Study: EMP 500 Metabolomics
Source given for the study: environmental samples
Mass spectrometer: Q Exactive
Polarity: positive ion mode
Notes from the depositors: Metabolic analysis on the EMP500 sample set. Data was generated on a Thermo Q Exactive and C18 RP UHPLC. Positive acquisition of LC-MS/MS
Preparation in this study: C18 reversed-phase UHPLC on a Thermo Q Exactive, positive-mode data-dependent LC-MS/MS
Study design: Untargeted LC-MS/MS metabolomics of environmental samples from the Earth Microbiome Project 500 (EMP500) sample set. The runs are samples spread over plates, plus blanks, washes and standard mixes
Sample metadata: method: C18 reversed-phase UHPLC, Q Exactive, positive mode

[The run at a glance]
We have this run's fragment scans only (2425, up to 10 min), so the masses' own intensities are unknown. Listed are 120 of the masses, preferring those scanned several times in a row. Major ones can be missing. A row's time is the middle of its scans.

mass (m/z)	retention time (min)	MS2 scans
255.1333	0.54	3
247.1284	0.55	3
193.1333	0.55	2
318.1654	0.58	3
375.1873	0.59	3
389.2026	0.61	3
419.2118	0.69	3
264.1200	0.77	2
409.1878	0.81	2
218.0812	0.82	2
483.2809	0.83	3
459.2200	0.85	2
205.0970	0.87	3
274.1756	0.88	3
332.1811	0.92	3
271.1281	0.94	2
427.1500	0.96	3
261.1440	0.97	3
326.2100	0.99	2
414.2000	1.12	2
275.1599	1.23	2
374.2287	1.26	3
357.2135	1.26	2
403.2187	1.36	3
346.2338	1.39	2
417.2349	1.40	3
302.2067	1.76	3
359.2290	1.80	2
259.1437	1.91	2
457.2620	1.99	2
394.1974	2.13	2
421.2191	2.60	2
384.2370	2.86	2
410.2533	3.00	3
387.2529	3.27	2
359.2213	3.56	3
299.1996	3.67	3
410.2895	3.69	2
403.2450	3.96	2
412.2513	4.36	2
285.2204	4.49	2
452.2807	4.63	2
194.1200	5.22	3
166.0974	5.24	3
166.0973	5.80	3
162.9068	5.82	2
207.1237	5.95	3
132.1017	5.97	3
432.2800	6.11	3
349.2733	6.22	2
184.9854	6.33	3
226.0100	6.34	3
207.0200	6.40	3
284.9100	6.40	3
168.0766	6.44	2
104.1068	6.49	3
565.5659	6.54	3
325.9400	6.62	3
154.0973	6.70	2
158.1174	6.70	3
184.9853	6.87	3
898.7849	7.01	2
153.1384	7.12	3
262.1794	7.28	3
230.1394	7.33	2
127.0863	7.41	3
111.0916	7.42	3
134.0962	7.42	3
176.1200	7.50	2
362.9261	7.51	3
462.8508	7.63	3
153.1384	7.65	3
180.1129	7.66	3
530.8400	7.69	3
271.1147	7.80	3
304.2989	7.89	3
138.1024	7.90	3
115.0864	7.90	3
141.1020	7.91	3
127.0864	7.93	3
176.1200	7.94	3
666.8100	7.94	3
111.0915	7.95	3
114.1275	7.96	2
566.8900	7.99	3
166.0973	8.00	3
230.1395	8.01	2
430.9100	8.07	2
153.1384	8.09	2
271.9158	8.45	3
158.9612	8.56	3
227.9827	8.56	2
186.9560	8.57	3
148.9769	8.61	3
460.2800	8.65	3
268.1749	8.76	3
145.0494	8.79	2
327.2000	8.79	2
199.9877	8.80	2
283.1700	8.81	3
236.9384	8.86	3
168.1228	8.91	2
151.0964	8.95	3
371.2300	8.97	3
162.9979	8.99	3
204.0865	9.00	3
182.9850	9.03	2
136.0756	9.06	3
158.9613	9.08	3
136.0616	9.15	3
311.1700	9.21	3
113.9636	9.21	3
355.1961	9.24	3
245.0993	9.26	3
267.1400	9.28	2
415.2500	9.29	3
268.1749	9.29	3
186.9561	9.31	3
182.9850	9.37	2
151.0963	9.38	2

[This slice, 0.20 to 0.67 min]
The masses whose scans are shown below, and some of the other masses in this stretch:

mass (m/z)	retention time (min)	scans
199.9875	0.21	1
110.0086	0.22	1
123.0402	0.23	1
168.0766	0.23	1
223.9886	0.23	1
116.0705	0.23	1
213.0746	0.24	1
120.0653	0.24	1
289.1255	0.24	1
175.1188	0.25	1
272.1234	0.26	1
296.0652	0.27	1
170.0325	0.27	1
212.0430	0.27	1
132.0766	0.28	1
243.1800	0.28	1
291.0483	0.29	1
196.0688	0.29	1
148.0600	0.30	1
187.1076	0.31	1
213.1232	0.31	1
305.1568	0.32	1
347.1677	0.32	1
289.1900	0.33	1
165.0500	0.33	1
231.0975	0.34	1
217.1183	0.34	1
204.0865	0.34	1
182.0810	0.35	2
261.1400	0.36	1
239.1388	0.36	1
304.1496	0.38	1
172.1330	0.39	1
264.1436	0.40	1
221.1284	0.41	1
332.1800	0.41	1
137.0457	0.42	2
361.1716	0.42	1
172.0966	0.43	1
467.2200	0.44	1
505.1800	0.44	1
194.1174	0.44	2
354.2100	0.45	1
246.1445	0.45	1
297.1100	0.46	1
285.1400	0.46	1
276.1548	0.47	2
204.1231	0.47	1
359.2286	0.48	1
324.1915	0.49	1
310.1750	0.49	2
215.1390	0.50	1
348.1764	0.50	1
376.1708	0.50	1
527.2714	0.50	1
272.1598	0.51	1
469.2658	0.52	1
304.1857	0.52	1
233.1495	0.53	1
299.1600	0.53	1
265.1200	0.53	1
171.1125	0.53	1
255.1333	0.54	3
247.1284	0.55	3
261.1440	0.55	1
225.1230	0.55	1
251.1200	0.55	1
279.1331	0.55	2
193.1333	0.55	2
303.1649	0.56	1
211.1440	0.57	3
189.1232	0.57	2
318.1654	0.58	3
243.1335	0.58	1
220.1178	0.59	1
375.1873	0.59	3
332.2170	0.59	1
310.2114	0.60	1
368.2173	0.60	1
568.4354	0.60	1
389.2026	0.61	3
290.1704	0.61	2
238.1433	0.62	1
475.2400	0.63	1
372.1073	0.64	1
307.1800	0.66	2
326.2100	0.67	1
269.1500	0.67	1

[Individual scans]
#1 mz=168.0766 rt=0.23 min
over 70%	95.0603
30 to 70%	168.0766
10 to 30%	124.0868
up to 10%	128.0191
Likely Spinacine, O=C(O)C1Cc2[nH]cnc2CN1 (C7H9N3O2, [M+H]+). Class: Carboxylic acids and derivatives.
Chance of each structure for C7H9N3O2 [M+H]+: Spinacine, O=C(O)C1Cc2[nH]cnc2CN1, p=0.85; not listed, p=0.15
Peak formulas, by exact mass: 95.0603: C5H7N2+ loss of C2H3NO2; 124.0868: C6H10N3+ loss of CO2; 168.0766: precursor

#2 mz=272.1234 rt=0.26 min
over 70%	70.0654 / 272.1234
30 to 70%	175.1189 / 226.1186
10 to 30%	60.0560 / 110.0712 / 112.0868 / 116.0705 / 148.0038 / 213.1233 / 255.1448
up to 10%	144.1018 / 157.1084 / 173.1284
Best ion formula, uncertain: C11H18N3O5+.
Peak formulas, by exact mass: 70.0654: C4H8N+; 110.0712: C5H8N3+ loss of C6H10O5; 112.0868: C5H10N3+ loss of C6H8O5; 116.0705: C5H10NO2+ loss of C6H8N2O3; 144.1018: C7H14NO2+ loss of C4H4N2O3; 173.1284: C8H17N2O2+ loss of C3HNO3; 213.1233: C10H17N2O3+ loss of CHNO2; 226.1186: C10H16N3O3+ loss of CH2O2; 272.1234: precursor

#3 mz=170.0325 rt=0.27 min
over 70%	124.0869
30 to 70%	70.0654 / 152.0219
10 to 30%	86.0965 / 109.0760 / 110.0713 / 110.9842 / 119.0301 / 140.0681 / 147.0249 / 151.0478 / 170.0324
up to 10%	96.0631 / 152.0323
Ion formula C4H9KN3O2+; adduct and structure open. This ion alone may not settle the call.

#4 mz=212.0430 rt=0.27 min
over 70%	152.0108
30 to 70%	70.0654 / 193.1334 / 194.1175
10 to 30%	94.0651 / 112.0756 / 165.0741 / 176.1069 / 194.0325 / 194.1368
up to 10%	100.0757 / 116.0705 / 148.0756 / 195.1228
[M+K]+ of C6H11N3O3; best candidate, uncertain: 2-oxoarginine, N=C(N)NCCCC(=O)C(=O)O. This ion alone may not settle the call.
Peak formulas, by exact mass: 70.0654: C4H8N+ loss of C2H3KN2O3; 94.0651: C6H8N+ loss of H3KN2O3; 100.0757: C5H10NO+ loss of CHKN2O2; 112.0756: C6H10NO+ loss of HKN2O2; 116.0705: C5H10NO2+ loss of CHKN2O; 152.0108: C5H7KNO2+ loss of CH4N2O; 194.0325: C6H9KN3O2+ loss of H2O

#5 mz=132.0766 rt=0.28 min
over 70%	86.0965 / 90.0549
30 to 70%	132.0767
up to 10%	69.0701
Likely Creatine, CN(CC(=O)O)C(=N)N (C4H9N3O2, [M+H]+).

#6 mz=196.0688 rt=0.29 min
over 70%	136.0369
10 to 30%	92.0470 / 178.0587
Elutes with scan 4, and together they fit one molecule, C6H11N3O3, as [M+K]+ there and [M+Na]+ here. [M+Na]+ of C6H11N3O3; best candidate, uncertain: 2-oxoarginine, N=C(N)NCCCC(=O)C(=O)O. Class: Carboxylic acids and derivatives. This ion alone may not settle the call.
Peak formulas, by exact mass: 92.0470: C4H7NNa+ loss of C2H4N2O3; 136.0369: C5H7NNaO2+ loss of CH4N2O; 178.0587: C6H9N3NaO2+ loss of H2O

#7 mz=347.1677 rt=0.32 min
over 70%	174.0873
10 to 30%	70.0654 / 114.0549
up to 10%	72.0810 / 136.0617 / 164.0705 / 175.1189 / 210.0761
Comes out with scan 4, and together they fit one molecule, C6H11N3O3, as [M+K]+ there and [2M+H]+ here. The ion is then C12H23N6O6+.
Peak formulas, by exact mass: 70.0654: C4H8N+; 72.0810: C4H10N+; 114.0549: C5H8NO2+; 136.0617: C5H6N5+; 164.0705: C9H10NO2+ loss of C3H13N5O4; 174.0873: C6H12N3O3+ loss of C6H11N3O3; 175.1189: C6H15N4O2+ loss of C6H8N2O4

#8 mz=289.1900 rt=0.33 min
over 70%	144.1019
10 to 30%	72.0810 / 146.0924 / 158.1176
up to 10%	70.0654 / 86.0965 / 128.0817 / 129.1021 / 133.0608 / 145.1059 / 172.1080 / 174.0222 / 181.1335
By mass alone: 158.1176 C8H16NO2+, 144.1019 C7H14NO2+, 129.1021 C6H13N2O+, 72.0810 C4H10N+, 70.0654 C4H8N+. Formula candidates: C17H25N2O2+ 0.13.

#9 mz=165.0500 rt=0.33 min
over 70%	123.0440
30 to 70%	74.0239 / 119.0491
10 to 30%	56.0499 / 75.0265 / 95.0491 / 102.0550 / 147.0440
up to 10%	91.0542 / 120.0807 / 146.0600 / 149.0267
By mass alone: 102.0550 C4H8NO2+, 91.0542 C7H7+, 74.0239 C2H4NO2+.

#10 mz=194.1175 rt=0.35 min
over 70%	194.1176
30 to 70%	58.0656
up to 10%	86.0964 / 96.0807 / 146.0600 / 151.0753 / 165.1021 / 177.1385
Ion formula C11H16NO2+; adduct and structure open.
Peak formulas, by exact mass: 58.0656: C3H8N+ loss of C8H8O2; 86.0964: C5H12N+ loss of C6H4O2; 96.0807: C6H10N+ loss of C5H6O2; 146.0600: C9H8NO+; 151.0753: C9H11O2+ loss of C2H5N; 194.1176: precursor

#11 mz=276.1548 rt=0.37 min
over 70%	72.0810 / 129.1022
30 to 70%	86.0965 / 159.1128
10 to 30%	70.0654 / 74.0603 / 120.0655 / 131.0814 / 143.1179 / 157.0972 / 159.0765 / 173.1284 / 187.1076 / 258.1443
C11H22N3O5+; most likely C11H21N3O5 as [M+H]+. No structure assigned.
Peak formulas, by exact mass: 70.0654: C4H8N+; 72.0810: C4H10N+; 74.0603: C3H8NO+; 86.0965: C5H12N+ loss of C6H10N2O5; 120.0655: C4H10NO3+ loss of C7H12N2O2; 129.1022: C6H13N2O+ loss of C5H9NO4; 131.0814: C5H11N2O2+ loss of C6H11NO3; 143.1179: C7H15N2O+ loss of C4H7NO4; 157.0972: C7H13N2O2+ loss of C4H9NO3; 159.0765: C6H11N2O3+ loss of C5H11NO2; 159.1128: C7H15N2O2+ loss of C4H7NO3; 173.1284: C8H17N2O2+ loss of C3H5NO3; 187.1076: C8H15N2O3+ loss of C3H7NO2; 258.1443: C11H20N3O4+ loss of H2O

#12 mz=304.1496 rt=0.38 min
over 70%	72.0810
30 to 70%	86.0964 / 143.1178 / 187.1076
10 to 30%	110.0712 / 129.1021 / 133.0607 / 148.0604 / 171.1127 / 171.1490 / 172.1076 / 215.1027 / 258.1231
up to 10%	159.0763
C12H22N3O6+; most likely C12H21N3O6 as [M+H]+. No structure assigned.
Chance of each structure for C12H21N3O6 [M+H]+: Val-Ala-Asp, CC(NC(=O)C(N)C(C)C)C(=O)NC(CC(=O)O)C(=O)O, p=0.10; Gly-Ile-Asp, CCC(C)C(NC(=O)CN)C(=O)NC(CC(=O)O)C(=O)O, p=0.04; not listed, p=0.86
Peak formulas, by exact mass: 72.0810: C4H10N+; 86.0964: C5H12N+; 110.0712: C5H8N3+ loss of C7H14O6; 129.1021: C6H13N2O+ loss of C6H9NO5; 133.0607: C4H9N2O3+ loss of C8H13NO3; 143.1178: C7H15N2O+ loss of C5H7NO5; 148.0604: C5H10NO4+ loss of C7H12N2O2; 159.0763: C6H11N2O3+ loss of C6H11NO3; 171.1127: C8H15N2O2+ loss of C4H7NO4; 171.1490: C9H19N2O+ loss of C3H3NO5; 172.1076: C7H14N3O2+ loss of C5H8O4; 187.1076: C8H15N2O3+ loss of C4H7NO3; 215.1027: C9H15N2O4+ loss of C3H7NO2

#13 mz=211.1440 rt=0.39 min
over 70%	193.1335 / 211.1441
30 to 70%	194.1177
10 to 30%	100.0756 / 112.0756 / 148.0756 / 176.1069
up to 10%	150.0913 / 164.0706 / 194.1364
Ion formula C11H19N2O2+; adduct and structure open.
Peak formulas, by exact mass: 100.0756: C5H10NO+ loss of C6H9NO; 112.0756: C6H10NO+ loss of C5H9NO; 148.0756: C9H10NO+; 150.0913: C9H12NO+ loss of C2H7NO; 176.1069: C11H14NO+ loss of H2O + NH3; 193.1335: C11H17N2O+ loss of H2O; 194.1177: C11H16NO2+ loss of NH3; 211.1441: precursor

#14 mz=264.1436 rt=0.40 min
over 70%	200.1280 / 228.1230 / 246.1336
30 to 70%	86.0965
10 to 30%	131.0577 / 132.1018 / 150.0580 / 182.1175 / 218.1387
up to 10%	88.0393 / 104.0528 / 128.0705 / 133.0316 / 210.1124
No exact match. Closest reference: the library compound, CC(C)CC(NC(C=O)C(O)C(O)C(O)CO)C(=O)O ([M+H]+ 294.1547), shifted by -30.0106 (-CH2O). Formula C11H21NO6, [M+H]+. Treat the relationship as a lead only.
Peak formulas, by exact mass: 86.0965: C5H12N+ loss of C6H10O6; 88.0393: C3H6NO2+ loss of C8H16O4; 132.1018: C6H14NO2+ loss of C5H8O4; 182.1175: C10H16NO2+; 200.1280: C10H18NO3+ loss of CH2O2 + H2O; 210.1124: C11H16NO3+ loss of 3 H2O; 218.1387: C10H20NO4+ loss of CH2O2; 228.1230: C11H18NO4+ loss of 2 H2O; 246.1336: C11H20NO5+ loss of H2O

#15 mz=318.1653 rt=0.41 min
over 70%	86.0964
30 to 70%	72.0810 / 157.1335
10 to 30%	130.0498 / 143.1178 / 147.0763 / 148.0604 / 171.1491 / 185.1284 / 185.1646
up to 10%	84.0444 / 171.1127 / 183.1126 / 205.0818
C13H24N3O6+; most likely C13H23N3O6 as [M+H]+. No structure assigned. Class: Polypeptides.
Peak formulas, by exact mass: 72.0810: C4H10N+; 84.0444: C4H6NO+; 86.0964: C5H12N+; 130.0498: C5H8NO3+ loss of C8H16N2O3; 143.1178: C7H15N2O+ loss of C6H9NO5; 147.0763: C5H11N2O3+ loss of C8H13NO3; 148.0604: C5H10NO4+ loss of C8H14N2O2; 157.1335: C8H17N2O+ loss of C5H7NO5; 171.1127: C8H15N2O2+ loss of C5H9NO4; 171.1491: C9H19N2O+ loss of C4H5NO5; 183.1126: C9H15N2O2+ loss of C4H9NO4; 185.1284: C9H17N2O2+ loss of C4H7NO4; 185.1646: C10H21N2O+ loss of C3H3NO5; 205.0818: C7H13N2O5+ loss of C6H11NO

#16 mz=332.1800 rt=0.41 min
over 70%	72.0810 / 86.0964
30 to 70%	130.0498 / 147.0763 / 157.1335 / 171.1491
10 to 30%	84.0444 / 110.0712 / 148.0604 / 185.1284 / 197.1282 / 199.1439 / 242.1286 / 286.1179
C14H26N3O6+; most likely C14H25N3O6 as [M+H]+. No structure assigned.
Chance of each structure for C14H25N3O6 [M+H]+: Val-Val-Asp, CC(C)C(N)C(=O)NC(C(=O)NC(CC(=O)O)C(=O)O)C(C)C, p=0.16; not listed, p=0.84
Peak formulas, by exact mass: 72.0810: C4H10N+; 84.0444: C4H6NO+; 86.0964: C5H12N+; 110.0712: C5H8N3+; 130.0498: C5H8NO3+; 147.0763: C5H11N2O3+ loss of C9H15NO3; 148.0604: C5H10NO4+ loss of C9H16N2O2; 157.1335: C8H17N2O+ loss of C6H9NO5; 171.1491: C9H19N2O+ loss of C5H7NO5; 185.1284: C9H17N2O2+ loss of C5H9NO4; 197.1282: C10H17N2O2+ loss of C4H9NO4; 199.1439: C10H19N2O2+ loss of C4H7NO4; 242.1286: C14H16N3O+

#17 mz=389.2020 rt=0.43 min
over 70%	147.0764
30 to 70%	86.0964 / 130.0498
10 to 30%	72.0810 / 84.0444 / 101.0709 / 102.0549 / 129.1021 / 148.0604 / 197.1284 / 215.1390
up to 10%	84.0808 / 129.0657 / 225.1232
C16H29N4O7+; most likely C16H28N4O7 as [M+H]+. No structure assigned. Class: Polypeptides.
Chance of each structure for C16H28N4O7 [M+H]+: Glu-Leu-Gln, CC(C)CC(NC(=O)C(N)CCC(=O)O)C(=O)NC(CCC(N)=O)C(=O)O, p=0.15; not listed, p=0.85
Peak formulas, by exact mass: 72.0810: C4H10N+; 84.0444: C4H6NO+; 84.0808: C5H10N+; 86.0964: C5H12N+; 101.0709: C4H9N2O+; 102.0549: C4H8NO2+; 129.0657: C5H9N2O2+; 129.1021: C6H13N2O+; 130.0498: C5H8NO3+; 147.0764: C5H11N2O3+; 148.0604: C5H10NO4+; 197.1284: C10H17N2O2+ loss of C6H12N2O5; 215.1390: C10H19N2O3+ loss of C6H10N2O4; 225.1232: C11H17N2O3+ loss of C5H12N2O4

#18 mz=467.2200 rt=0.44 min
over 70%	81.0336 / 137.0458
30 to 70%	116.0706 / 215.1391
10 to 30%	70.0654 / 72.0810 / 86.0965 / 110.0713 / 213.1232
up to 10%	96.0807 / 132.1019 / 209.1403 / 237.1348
By mass alone: 137.0458 C5H5N4O+, 132.1019 C6H14NO2+, 116.0706 C5H10NO2+, 110.0713 C5H8N3+, 96.0807 C6H10N+, 86.0965 C5H12N+, 81.0336 C5H5O+, 72.0810 C4H10N+, 70.0654 C4H8N+. Formula candidates: C25H32N4O3P+ 0.09.

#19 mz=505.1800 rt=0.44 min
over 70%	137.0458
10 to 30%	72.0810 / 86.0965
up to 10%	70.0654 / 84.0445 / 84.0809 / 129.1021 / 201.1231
By mass alone: 137.0458 C5H5N4O+, 129.1021 C6H13N2O+, 86.0965 C5H12N+, 84.0809 C5H10N+, 72.0810 C4H10N+. Possible markers: 86.0965 (leucine or isoleucine immonium).

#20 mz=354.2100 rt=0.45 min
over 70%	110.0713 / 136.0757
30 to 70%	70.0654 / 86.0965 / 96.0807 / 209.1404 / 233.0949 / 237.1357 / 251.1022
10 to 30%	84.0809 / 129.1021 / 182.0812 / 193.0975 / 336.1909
By mass alone: 136.0757 C8H10NO+, 129.1021 C6H13N2O+, 110.0713 C5H8N3+, 96.0807 C6H10N+, 86.0965 C5H12N+, 84.0809 C5H10N+, 70.0654 C4H8N+. Possible markers: 136.0757 (tyrosine immonium), 110.0713 (histidine immonium), 86.0965 (leucine or isoleucine immonium).

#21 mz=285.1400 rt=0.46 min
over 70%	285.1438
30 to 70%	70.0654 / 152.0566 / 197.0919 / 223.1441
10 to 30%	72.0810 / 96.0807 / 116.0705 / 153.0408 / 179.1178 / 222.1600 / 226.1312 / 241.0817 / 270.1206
By mass alone: 116.0705 C5H10NO2+, 96.0807 C6H10N+, 72.0810 C4H10N+, 70.0654 C4H8N+. Possible markers: 70.0654 (proline immonium).

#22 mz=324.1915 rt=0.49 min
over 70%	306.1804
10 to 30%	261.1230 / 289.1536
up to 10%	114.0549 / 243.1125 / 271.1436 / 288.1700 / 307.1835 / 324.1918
Formula only (level 4): C16H25N3O4, [M+H]+.
Peak formulas, by exact mass: 114.0549: C5H8NO2+; 243.1125: C14H15N2O2+; 261.1230: C14H17N2O3+; 271.1436: C16H19N2O2+ loss of 2 H2O + NH3; 288.1700: C16H22N3O2+ loss of 2 H2O; 289.1536: C16H21N2O3+ loss of H2O + NH3; 306.1804: C16H24N3O3+ loss of H2O; 324.1918: precursor

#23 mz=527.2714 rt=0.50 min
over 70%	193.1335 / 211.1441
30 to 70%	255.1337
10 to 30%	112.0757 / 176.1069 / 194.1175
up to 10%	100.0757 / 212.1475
By mass alone: 112.0757 C6H10NO+, 100.0757 C5H10NO+.

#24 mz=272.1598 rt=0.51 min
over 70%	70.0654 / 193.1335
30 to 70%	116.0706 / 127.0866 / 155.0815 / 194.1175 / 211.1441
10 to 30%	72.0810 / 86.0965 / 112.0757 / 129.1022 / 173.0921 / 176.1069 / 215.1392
C12H22N3O4+; most likely C12H21N3O4 as [M+H]+. No structure assigned.
Chance of each structure for C12H21N3O4 [M+H]+: Gly-Val-Pro, CC(C)C(NC(=O)CN)C(=O)N1CCCC1C(=O)O, p=0.45; Gly-Pro-Val, CC(C)C(NC(=O)C1CCCN1C(=O)CN)C(=O)O, p=0.07; not listed, p=0.48
Peak formulas, by exact mass: 70.0654: C4H8N+; 72.0810: C4H10N+; 86.0965: C5H12N+ loss of C7H10N2O4; 112.0757: C6H10NO+ loss of C6H12N2O3; 116.0706: C5H10NO2+ loss of C7H12N2O2; 127.0866: C6H11N2O+ loss of C6H11NO3; 129.1022: C6H13N2O+ loss of C6H9NO3; 155.0815: C7H11N2O2+ loss of C5H11NO2; 173.0921: C7H13N2O3+ loss of C5H9NO; 176.1069: C11H14NO+; 193.1335: C11H17N2O+ loss of CH5NO3; 194.1175: C11H16NO2+ loss of CH6N2O2; 211.1441: C11H19N2O2+ loss of CH3NO2; 215.1392: C10H19N2O3+ loss of C2H3NO

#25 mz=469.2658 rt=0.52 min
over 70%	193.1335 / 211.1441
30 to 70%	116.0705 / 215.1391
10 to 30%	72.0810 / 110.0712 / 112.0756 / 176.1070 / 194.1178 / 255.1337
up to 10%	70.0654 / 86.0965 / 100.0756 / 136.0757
By mass alone: 136.0757 C8H10NO+, 116.0705 C5H10NO2+, 112.0756 C6H10NO+, 110.0712 C5H8N3+, 100.0756 C5H10NO+, 86.0965 C5H12N+, 72.0810 C4H10N+, 70.0654 C4H8N+. Formula candidates: C22H37N4O7+ 0.10.

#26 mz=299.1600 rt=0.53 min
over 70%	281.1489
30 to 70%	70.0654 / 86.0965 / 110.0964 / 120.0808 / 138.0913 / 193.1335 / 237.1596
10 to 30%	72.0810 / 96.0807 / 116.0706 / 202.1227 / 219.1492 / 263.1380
Best ion formula, uncertain: C14H23N2O5+.
Peak formulas, by exact mass: 70.0654: C4H8N+; 72.0810: C4H10N+; 86.0965: C5H12N+; 96.0807: C6H10N+; 110.0964: C7H12N+ loss of C7H11NO5; 116.0706: C5H10NO2+ loss of C9H13NO3; 120.0808: C8H10N+ loss of C6H13NO5; 138.0913: C8H12NO+ loss of C6H11NO4; 193.1335: C11H17N2O+ loss of C3H6O4; 202.1227: C13H16NO+; 219.1492: C13H19N2O+ loss of CH4O4; 237.1596: C13H21N2O2+ loss of CH2O3; 263.1380: C14H19N2O3+ loss of 2 H2O; 281.1489: C14H21N2O4+ loss of H2O

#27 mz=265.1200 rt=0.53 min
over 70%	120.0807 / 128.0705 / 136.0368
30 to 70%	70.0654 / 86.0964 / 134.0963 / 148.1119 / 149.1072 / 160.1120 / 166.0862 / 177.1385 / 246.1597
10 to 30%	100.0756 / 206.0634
By mass alone: 160.1120 C11H14N+, 149.1072 C9H13N2+, 148.1119 C10H14N+, 134.0963 C9H12N+, 128.0705 C6H10NO2+, 120.0807 C8H10N+, 100.0756 C5H10NO+, 86.0964 C5H12N+, 70.0654 C4H8N+. Possible markers: 120.0807 (phenylalanine immonium), 86.0964 (leucine or isoleucine immonium), 70.0654 (proline immonium).

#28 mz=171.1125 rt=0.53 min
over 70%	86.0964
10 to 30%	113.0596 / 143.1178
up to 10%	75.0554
Ion formula C8H15N2O2+; adduct and structure open.
Peak formulas, by exact mass: 75.0554: C2H7N2O+ loss of C6H8O; 86.0964: C5H12N+ loss of C3H3NO2; 113.0596: C6H9O2+ loss of C2H6N2; 143.1178: C7H15N2O+ loss of CO

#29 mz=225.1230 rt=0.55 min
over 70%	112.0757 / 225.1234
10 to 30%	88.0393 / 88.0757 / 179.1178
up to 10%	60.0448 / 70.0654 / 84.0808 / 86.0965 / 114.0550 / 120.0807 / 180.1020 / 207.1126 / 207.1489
Ion formula C11H17N2O3+; adduct and structure open.
Peak formulas, by exact mass: 60.0448: C2H6NO+ loss of C9H11NO2; 70.0654: C4H8N+ loss of C7H9NO3; 84.0808: C5H10N+ loss of C6H7NO3; 86.0965: C5H12N+ loss of C6H5NO3; 88.0393: C3H6NO2+ loss of C8H11NO; 88.0757: C4H10NO+ loss of C7H7NO2; 112.0757: C6H10NO+ loss of C5H7NO2; 114.0550: C5H8NO2+ loss of C6H9NO; 120.0807: C8H10N+ loss of C3H7NO3; 179.1178: C10H15N2O+ loss of CH2O2; 180.1020: C10H14NO2+ loss of CH3NO; 207.1126: C11H15N2O2+ loss of H2O; 225.1234: precursor

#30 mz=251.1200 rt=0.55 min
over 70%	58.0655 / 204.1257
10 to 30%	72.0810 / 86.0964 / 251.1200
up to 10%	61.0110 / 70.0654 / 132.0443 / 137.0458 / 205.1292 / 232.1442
By mass alone: 86.0964 C5H12N+, 72.0810 C4H10N+, 70.0654 C4H8N+, 58.0655 C3H8N+. Formula candidates: C13H19N2OS+ 0.20.

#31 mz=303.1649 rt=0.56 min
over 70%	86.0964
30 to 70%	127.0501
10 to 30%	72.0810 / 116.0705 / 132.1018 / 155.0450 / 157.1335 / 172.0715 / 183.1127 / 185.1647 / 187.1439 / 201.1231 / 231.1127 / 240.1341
C12H23N4O5+; most likely C12H22N4O5 as [M+H]+. No structure assigned.
Peak formulas, by exact mass: 72.0810: C4H10N+; 86.0964: C5H12N+; 116.0705: C5H10NO2+ loss of C7H13N3O3; 127.0501: C5H7N2O2+ loss of C7H16N2O3; 132.1018: C6H14NO2+ loss of C6H9N3O3; 155.0450: C6H7N2O3+ loss of C6H16N2O2; 157.1335: C8H17N2O+ loss of C4H6N2O4; 172.0715: C6H10N3O3+ loss of C6H13NO2; 183.1127: C9H15N2O2+ loss of C3H8N2O3; 185.1647: C10H21N2O+ loss of C2H2N2O4; 187.1439: C9H19N2O2+ loss of C3H4N2O3; 201.1231: C9H17N2O3+ loss of C3H6N2O2; 240.1341: C11H18N3O3+ loss of CH5NO2

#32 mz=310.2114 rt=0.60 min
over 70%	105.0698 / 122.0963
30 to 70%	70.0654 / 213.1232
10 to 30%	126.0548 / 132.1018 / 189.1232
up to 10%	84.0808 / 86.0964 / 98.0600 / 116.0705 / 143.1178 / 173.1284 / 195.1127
Best ion formula, uncertain: C16H28N3O3+.
Peak formulas, by exact mass: 70.0654: C4H8N+; 84.0808: C5H10N+; 86.0964: C5H12N+; 98.0600: C5H8NO+; 105.0698: C8H9+; 116.0705: C5H10NO2+ loss of C11H18N2O; 122.0963: C8H12N+ loss of C8H16N2O3; 126.0548: C6H8NO2+ loss of C10H20N2O; 132.1018: C6H14NO2+ loss of C10H14N2O; 143.1178: C7H15N2O+ loss of C9H13NO2; 173.1284: C8H17N2O2+ loss of C8H11NO; 189.1232: C8H17N2O3+ loss of C8H11N; 195.1127: C10H15N2O2+ loss of C6H13NO; 213.1232: C10H17N2O3+ loss of C6H11N

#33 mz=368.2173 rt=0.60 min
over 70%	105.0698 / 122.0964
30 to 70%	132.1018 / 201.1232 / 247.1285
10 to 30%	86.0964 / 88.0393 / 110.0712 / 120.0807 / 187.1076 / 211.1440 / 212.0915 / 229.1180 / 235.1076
Best ion formula, uncertain: C18H30N3O5+.
Peak formulas, by exact mass: 86.0964: C5H12N+; 88.0393: C3H6NO2+; 105.0698: C8H9+; 110.0712: C5H8N3+; 120.0807: C8H10N+; 122.0964: C8H12N+; 132.1018: C6H14NO2+; 187.1076: C8H15N2O3+ loss of C10H15NO2; 201.1232: C9H17N2O3+ loss of C9H13NO2; 211.1440: C11H19N2O2+ loss of C7H11NO3; 212.0915: C10H14NO4+ loss of C8H16N2O; 229.1180: C10H17N2O4+ loss of C8H13NO; 235.1076: C12H15N2O3+ loss of C6H15NO2; 247.1285: C10H19N2O5+ loss of C8H11N

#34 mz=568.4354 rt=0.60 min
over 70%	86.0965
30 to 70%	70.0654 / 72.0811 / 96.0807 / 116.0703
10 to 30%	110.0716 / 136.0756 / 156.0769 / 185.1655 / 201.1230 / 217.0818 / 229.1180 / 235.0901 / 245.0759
By mass alone: 156.0769 C6H10N3O2+, 136.0756 C8H10NO+, 116.0703 C5H10NO2+, 96.0807 C6H10N+, 86.0965 C5H12N+, 72.0811 C4H10N+, 70.0654 C4H8N+. Possible markers: 136.0756 (tyrosine immonium), 86.0965 (leucine or isoleucine immonium), 70.0654 (proline immonium).

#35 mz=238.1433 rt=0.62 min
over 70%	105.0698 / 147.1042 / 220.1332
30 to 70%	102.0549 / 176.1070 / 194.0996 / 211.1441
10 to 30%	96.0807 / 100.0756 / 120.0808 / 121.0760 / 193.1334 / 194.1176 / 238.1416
[M+H]+ of C13H19NO3; best candidate, uncertain: 2-[(1-hydroxy-1-phenylbutan-2-yl)amino]propanoic acid, CCC(NC(C)C(=O)O)C(O)c1ccccc1.
Chance of each structure for C13H19NO3 [M+H]+: 2-[(1-hydroxy-1-phenylbutan-2-yl)amino]propanoic acid, CCC(NC(C)C(=O)O)C(O)c1ccccc1, p=0.67; Cc1ccc(C(O)C(C)NC(C)C(=O)O)cc1, p=0.11; not listed, p=0.22
Peak formulas, by exact mass: 96.0807: C6H10N+ loss of C7H10O3; 100.0756: C5H10NO+ loss of C8H10O2; 102.0549: C4H8NO2+ loss of C9H12O; 105.0698: C8H9+ loss of C5H11NO3; 120.0808: C8H10N+ loss of C5H10O3; 147.1042: C10H13N+•; 176.1070: C11H14NO+ loss of C2H6O2; 194.1176: C11H16NO2+ loss of C2H4O; 220.1332: C13H18NO2+ loss of H2O; 238.1416: precursor

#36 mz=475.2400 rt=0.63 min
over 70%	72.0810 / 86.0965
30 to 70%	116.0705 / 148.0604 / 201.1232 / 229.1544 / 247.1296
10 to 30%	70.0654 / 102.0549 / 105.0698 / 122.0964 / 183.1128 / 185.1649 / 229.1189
By mass alone: 148.0604 C5H10NO4+, 122.0964 C8H12N+, 116.0705 C5H10NO2+, 105.0698 C8H9+, 102.0549 C4H8NO2+, 86.0965 C5H12N+, 72.0810 C4H10N+, 70.0654 C4H8N+. Possible markers: 86.0965 (leucine or isoleucine immonium), 70.0654 (proline immonium).

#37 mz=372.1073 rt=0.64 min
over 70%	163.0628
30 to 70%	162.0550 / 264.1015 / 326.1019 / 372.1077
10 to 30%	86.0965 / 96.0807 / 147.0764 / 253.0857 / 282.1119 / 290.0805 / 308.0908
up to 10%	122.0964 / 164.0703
Formula C19H17NO7 ([M+H]+), rings plus double bonds: 12. No structure assigned.
Peak formulas, by exact mass: 96.0807: C6H10N+; 122.0964: C8H12N+; 162.0550: C9H8NO2+; 163.0628: C9H9NO2+•; 164.0703: C9H10NO2+; 253.0857: C16H13O3+ loss of C3H5NO4; 264.1015: C17H14NO2+ loss of C2H4O5; 282.1119: C17H16NO3+ loss of C2H2O4; 290.0805: C18H12NO3+; 308.0908: C18H14NO4+ loss of CH2O2 + H2O; 326.1019: C18H16NO5+ loss of CH2O2; 372.1077: precursor

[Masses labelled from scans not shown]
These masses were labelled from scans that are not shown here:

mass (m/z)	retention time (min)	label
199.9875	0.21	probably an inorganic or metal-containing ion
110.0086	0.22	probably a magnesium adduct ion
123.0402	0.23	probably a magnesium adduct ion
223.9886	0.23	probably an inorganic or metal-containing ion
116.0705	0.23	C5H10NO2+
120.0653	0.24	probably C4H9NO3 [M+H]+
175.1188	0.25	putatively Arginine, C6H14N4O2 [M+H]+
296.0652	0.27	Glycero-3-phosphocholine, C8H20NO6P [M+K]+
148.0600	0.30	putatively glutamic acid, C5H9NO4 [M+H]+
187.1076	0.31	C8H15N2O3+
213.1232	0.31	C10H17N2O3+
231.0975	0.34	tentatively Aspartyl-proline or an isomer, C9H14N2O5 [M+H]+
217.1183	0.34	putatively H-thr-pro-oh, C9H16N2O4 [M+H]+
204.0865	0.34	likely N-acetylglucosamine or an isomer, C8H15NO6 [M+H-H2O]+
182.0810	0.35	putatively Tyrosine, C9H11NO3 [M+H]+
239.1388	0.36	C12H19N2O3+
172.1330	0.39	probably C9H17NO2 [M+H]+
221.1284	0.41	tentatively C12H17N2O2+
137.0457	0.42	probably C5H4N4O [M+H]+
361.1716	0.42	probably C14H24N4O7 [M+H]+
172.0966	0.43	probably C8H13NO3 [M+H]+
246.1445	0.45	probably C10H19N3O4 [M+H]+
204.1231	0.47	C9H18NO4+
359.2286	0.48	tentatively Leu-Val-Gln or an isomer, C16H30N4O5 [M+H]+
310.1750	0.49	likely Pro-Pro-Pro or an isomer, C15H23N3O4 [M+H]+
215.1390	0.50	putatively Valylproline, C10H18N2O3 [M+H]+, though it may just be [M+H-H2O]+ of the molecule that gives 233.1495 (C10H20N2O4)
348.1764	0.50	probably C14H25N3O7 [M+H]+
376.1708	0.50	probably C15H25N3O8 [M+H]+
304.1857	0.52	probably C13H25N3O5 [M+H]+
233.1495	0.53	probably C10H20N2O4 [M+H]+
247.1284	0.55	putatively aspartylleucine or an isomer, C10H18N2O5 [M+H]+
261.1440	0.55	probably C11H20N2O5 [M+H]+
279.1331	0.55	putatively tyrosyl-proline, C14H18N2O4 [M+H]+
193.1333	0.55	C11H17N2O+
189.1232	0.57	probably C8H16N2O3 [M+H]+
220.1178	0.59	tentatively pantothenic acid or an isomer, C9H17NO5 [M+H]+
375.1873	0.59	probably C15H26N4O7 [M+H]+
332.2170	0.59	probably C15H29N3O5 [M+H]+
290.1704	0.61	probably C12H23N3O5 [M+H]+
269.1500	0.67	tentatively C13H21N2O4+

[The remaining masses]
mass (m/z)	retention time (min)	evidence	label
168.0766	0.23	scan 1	likely Spinacine, C7H9N3O2 [M+H]+
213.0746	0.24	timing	probably [M+K]+ of the molecule that gives 175.1188 (putatively Arginine)
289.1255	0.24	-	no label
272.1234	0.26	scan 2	tentatively C11H18N3O5+
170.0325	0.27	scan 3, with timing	probably [M+K]+ of the molecule that gives 132.0766 (likely Creatine)
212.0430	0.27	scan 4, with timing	probably [M+K]+ of the molecule that gives 196.0688 (tentatively 2-oxoarginine)
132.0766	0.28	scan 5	likely Creatine, C4H9N3O2 [M+H]+
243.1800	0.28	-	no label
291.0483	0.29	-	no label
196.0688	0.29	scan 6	tentatively 2-oxoarginine, C6H11N3O3 [M+Na]+
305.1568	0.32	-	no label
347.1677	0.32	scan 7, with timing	probably [2M+H]+ of the molecule that gives 196.0688 (tentatively 2-oxoarginine)
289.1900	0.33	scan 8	no label
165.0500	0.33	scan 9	no label
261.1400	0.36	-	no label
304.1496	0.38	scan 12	probably C12H21N3O6 [M+H]+
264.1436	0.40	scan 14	probably C11H21NO6 [M+H]+
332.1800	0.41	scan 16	probably C14H25N3O6 [M+H]+
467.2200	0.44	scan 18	no label
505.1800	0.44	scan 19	no label
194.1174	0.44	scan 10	C11H16NO2+
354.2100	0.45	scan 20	no label
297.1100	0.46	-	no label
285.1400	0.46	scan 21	no label
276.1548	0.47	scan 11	probably C11H21N3O5 [M+H]+
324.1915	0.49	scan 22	probably C16H25N3O4 [M+H]+
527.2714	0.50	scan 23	no label
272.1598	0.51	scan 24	probably C12H21N3O4 [M+H]+
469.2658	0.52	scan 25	no label
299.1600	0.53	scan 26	tentatively C14H23N2O5+
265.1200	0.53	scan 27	no label
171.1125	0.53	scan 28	C8H15N2O2+
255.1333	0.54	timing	probably [M+H-NH3]+ of the molecule that gives 272.1598 (C12H21N3O4)
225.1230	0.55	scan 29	C11H17N2O3+
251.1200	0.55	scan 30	no label
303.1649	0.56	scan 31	probably C12H22N4O5 [M+H]+
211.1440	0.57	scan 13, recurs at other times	C11H19N2O2+ (perhaps background, or a peak's tail)
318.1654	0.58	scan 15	probably C13H23N3O6 [M+H]+
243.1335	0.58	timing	probably [M+H-H2O]+ of the molecule that gives 261.1440 (C11H20N2O5)
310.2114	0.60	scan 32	tentatively C16H28N3O3+
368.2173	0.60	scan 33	tentatively C18H30N3O5+
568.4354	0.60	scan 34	no label
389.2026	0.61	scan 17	probably C16H28N4O7 [M+H]+
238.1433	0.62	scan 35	tentatively 2-[(1-hydroxy-1-phenylbutan-2-yl)amino]propanoic acid, C13H19NO3 [M+H]+
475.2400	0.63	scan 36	no label
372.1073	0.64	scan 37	probably C19H17NO7 [M+H]+
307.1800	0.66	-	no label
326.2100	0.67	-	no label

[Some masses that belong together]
- At 0.25 min, 2 masses probably come from one molecule, putatively Arginine (C6H14N4O2): 175.1188 [M+H]+ and 213.0746 [M+K]+.
- At 0.28 min, 2 masses probably come from one molecule, likely Creatine (C4H9N3O2): 132.0766 [M+H]+ and 170.0325 [M+K]+.
- At 0.29 min, 3 masses probably come from one molecule, tentatively 2-oxoarginine (C6H11N3O3): 196.0688 [M+Na]+, 212.0430 [M+K]+ and 347.1677 [2M+H]+.
- At 0.51 min, 2 masses probably come from one molecule, C12H21N3O4: 272.1598 [M+H]+ and 255.1333 [M+H-NH3]+.
- At 0.55 min, 2 masses probably come from one molecule, C11H20N2O5: 261.1440 [M+H]+ and 243.1335 [M+H-H2O]+.